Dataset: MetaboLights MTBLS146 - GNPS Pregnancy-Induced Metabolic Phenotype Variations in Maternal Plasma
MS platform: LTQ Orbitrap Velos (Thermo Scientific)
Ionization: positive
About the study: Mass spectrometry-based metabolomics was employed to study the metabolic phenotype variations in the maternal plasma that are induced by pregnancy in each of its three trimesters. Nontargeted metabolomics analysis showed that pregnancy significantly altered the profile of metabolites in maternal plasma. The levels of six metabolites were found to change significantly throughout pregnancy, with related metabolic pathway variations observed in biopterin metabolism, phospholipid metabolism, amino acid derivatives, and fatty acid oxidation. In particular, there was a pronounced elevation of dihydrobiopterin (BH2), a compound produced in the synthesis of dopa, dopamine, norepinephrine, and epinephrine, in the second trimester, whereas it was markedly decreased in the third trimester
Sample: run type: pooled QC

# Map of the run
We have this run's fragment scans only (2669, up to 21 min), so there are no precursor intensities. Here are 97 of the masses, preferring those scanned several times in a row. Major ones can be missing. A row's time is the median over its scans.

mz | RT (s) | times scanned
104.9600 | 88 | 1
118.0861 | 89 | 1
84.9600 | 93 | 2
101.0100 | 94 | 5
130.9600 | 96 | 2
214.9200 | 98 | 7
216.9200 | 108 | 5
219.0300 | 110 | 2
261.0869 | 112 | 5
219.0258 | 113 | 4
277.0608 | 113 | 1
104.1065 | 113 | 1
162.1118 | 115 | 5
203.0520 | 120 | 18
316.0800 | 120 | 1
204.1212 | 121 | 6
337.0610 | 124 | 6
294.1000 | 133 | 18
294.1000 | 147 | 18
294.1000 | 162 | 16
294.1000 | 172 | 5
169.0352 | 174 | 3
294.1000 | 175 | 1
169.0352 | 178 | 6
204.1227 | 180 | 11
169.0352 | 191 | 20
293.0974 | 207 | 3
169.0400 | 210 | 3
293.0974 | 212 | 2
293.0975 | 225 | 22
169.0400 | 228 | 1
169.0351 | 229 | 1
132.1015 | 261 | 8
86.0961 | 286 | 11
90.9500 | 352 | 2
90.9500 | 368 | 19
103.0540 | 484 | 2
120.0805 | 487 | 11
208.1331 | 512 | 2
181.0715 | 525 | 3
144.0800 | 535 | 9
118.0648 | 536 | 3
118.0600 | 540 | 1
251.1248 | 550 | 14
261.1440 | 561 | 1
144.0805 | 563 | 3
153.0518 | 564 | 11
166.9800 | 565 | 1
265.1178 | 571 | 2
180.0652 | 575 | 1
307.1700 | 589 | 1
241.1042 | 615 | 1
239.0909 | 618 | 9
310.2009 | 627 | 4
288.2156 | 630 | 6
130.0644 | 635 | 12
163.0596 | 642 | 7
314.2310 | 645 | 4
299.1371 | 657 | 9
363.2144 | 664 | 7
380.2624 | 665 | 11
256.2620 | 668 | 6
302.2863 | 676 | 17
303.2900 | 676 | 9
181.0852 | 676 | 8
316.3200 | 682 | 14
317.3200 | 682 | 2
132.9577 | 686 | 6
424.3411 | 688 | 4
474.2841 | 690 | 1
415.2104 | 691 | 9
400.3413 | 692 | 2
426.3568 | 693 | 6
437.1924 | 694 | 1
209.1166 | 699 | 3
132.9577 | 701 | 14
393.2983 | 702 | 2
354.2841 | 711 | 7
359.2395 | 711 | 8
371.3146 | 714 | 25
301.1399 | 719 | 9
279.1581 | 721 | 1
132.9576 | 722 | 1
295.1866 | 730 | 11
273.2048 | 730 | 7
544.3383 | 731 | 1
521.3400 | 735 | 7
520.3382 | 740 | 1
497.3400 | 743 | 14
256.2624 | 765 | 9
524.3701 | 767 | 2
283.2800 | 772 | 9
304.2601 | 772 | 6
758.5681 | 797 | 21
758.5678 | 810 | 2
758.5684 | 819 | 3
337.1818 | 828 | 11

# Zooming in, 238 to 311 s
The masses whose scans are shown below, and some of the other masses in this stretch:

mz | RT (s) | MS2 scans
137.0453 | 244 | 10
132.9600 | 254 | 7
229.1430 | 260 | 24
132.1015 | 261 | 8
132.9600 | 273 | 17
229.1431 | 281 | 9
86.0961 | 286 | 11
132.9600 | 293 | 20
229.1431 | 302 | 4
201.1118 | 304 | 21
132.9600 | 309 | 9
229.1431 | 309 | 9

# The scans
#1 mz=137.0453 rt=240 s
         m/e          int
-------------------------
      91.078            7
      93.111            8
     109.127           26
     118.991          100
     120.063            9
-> Ion formula probably C5H5N4O+. A better scan would help confirm this. Some main peaks are unassigned, so the spectrum may be mixed.

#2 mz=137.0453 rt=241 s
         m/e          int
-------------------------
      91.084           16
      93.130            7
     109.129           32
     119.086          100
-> Ion formula probably C4H9O5+. A better scan would help confirm this. Some main peaks are unassigned, so the spectrum may be mixed.

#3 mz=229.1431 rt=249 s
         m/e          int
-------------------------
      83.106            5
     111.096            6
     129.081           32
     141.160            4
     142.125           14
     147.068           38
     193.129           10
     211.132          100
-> Ion formula probably C12H21O4+. A better scan would help confirm this.
Assigned peaks:
- m/z 211.132 C12H19O3+ (loss of H2O)

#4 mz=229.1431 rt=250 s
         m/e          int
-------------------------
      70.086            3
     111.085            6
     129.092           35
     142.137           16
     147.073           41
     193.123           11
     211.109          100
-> Ion formula probably C12H21O4+. A better scan would help confirm this. Some main peaks are unassigned, so the spectrum may be mixed.

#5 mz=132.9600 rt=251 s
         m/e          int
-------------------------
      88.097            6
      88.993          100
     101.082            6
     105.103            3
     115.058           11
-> Likely inorganic or metal-containing ion. A better scan would help confirm this.

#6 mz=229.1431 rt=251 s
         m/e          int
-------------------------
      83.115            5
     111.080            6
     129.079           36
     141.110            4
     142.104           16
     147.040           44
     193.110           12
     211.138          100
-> Ion formula probably C12H21O4+. A better scan would help confirm this. Some main peaks are unassigned, so the spectrum may be mixed.

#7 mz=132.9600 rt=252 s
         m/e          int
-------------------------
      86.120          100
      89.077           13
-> Likely inorganic or metal-containing ion. A better scan would help confirm this.

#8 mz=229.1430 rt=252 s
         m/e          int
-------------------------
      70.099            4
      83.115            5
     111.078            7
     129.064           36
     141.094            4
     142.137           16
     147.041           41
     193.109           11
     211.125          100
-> Ion formula probably C12H21O4+. A better scan would help confirm this. Some main peaks are unassigned, so the spectrum may be mixed.

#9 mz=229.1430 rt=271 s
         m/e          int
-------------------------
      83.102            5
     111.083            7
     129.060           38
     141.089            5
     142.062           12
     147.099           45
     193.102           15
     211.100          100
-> Ion formula probably C12H21O4+. A better scan would help confirm this. Some main peaks are unassigned, so the spectrum may be mixed.

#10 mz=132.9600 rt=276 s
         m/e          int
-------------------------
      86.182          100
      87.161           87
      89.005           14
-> Likely inorganic or metal-containing ion. A better scan would help confirm this.

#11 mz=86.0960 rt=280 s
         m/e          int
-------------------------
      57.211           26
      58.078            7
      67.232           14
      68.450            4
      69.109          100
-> Ion formula probably C5H12N+. A better scan would help confirm this. Some main peaks are unassigned, so the spectrum may be mixed.

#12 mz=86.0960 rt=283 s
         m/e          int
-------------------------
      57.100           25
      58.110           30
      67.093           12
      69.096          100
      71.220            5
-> Ion formula probably C5H12N+. A better scan would help confirm this. Some main peaks are unassigned, so the spectrum may be mixed.

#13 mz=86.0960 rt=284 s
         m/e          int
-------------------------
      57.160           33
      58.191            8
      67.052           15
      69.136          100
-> Ion formula probably C5H12N+. A better scan would help confirm this. Some main peaks are unassigned, so the spectrum may be mixed.

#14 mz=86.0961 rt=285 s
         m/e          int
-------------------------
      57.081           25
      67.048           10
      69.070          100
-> The ion is C5H12N+. A better scan would help confirm this.
Assigned peaks:
- m/z 69.070 C5H9+ (loss of NH3)

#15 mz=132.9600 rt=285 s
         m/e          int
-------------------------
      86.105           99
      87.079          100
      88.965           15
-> Likely inorganic or metal-containing ion. A better scan would help confirm this.

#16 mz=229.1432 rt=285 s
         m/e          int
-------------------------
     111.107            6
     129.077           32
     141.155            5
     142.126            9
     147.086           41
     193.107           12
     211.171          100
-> Ion formula probably C12H21O4+. A better scan would help confirm this. Some main peaks are unassigned, so the spectrum may be mixed.

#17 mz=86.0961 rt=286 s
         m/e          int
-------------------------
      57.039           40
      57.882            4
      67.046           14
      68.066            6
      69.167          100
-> Ion formula probably C5H12N+. A better scan would help confirm this. Some main peaks are unassigned, so the spectrum may be mixed.

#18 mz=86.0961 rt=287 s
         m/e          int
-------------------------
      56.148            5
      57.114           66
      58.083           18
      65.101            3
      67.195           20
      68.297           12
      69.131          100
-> Ion formula probably C5H12N+. A better scan would help confirm this. Some main peaks are unassigned, so the spectrum may be mixed.

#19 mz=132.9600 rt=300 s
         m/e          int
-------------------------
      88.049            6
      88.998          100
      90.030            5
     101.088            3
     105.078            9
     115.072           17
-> Likely inorganic or metal-containing ion. A better scan would help confirm this.

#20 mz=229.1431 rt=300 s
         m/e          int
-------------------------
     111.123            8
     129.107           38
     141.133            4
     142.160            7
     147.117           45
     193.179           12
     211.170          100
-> Ion formula probably C12H21O4+. A better scan would help confirm this. Some main peaks are unassigned, so the spectrum may be mixed.

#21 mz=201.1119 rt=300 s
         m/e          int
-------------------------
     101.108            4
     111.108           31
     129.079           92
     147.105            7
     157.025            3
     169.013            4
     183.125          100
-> Ion formula probably C10H17O4+. A better scan would help confirm this. Some main peaks are unassigned, so the spectrum may be mixed.

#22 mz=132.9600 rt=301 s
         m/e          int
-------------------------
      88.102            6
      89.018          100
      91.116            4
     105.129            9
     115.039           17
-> Likely inorganic or metal-containing ion. A better scan would help confirm this.

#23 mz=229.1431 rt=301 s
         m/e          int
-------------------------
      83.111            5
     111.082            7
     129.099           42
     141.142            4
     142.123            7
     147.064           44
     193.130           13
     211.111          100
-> The ion is C12H21O4+. A better scan would help confirm this. Some main peaks are unassigned, so the spectrum may be mixed.

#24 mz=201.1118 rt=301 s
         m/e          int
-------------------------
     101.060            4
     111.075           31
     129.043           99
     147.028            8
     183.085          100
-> Ion formula probably C10H17O4+. A better scan would help confirm this. Some main peaks are unassigned, so the spectrum may be mixed.

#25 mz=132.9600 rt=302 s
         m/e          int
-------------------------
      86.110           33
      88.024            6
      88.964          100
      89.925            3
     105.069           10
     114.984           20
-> Likely inorganic or metal-containing ion. A better scan would help confirm this.

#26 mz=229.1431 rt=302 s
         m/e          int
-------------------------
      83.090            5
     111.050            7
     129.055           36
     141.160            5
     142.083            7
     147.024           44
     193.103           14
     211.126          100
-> Ion formula probably C12H21O4+. A better scan would help confirm this. Some main peaks are unassigned, so the spectrum may be mixed.

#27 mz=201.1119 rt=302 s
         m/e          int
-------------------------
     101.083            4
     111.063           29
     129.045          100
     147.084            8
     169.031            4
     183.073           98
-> Ion formula probably C10H17O4+. A better scan would help confirm this. Some main peaks are unassigned, so the spectrum may be mixed.

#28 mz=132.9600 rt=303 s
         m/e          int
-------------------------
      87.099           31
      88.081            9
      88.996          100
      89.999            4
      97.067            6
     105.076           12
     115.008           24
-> Likely inorganic or metal-containing ion. A better scan would help confirm this.

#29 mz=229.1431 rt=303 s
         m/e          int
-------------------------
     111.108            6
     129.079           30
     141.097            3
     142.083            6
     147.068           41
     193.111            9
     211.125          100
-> Ion formula probably C12H21O4+. A better scan would help confirm this. Some main peaks are unassigned, so the spectrum may be mixed.

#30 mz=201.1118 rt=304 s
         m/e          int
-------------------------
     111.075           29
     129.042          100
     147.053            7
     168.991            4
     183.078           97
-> Ion formula probably C10H17O4+. A better scan would help confirm this. Some main peaks are unassigned, so the spectrum may be mixed.

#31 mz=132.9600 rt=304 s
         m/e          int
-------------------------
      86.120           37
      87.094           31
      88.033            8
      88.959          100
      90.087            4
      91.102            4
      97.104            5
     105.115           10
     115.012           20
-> Likely inorganic or metal-containing ion. A better scan would help confirm this.

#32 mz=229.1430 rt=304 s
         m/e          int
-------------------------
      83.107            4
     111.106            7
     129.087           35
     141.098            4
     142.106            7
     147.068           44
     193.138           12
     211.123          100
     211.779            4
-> Ion formula probably C12H21O4+. A better scan would help confirm this. Some main peaks are unassigned, so the spectrum may be mixed.

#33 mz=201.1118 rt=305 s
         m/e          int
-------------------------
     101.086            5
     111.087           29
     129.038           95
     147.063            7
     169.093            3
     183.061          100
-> Ion formula probably C10H17O4+. A better scan would help confirm this. Some main peaks are unassigned, so the spectrum may be mixed.

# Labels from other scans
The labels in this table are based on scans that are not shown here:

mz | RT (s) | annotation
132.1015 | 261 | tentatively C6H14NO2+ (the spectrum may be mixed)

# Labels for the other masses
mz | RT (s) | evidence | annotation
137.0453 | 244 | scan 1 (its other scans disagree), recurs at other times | tentatively C5H5N4O+ (the spectrum may be mixed) (perhaps background, or a peak's tail)
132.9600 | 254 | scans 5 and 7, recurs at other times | probably an inorganic or metal-containing ion (perhaps background, or a peak's tail)
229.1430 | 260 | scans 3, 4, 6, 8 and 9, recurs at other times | tentatively C12H21O4+ (perhaps background, or a peak's tail)
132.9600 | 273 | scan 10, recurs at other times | probably an inorganic or metal-containing ion (perhaps background, or a peak's tail)
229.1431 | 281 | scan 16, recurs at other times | tentatively C12H21O4+ (the spectrum may be mixed) (perhaps background, or a peak's tail)
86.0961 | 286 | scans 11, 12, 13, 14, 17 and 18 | tentatively C5H12N+ (the spectrum may be mixed)
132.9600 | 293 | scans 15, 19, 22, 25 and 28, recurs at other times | probably an inorganic or metal-containing ion (perhaps background, or a peak's tail)
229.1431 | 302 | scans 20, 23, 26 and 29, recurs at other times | tentatively C12H21O4+ (the spectrum may be mixed) (perhaps background, or a peak's tail)
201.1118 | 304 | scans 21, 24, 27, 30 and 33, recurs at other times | tentatively C10H17O4+ (the spectrum may be mixed) (perhaps background, or a peak's tail)
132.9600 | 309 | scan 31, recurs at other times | probably an inorganic or metal-containing ion (perhaps background, or a peak's tail)
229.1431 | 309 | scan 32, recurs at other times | tentatively C12H21O4+ (the spectrum may be mixed) (perhaps background, or a peak's tail)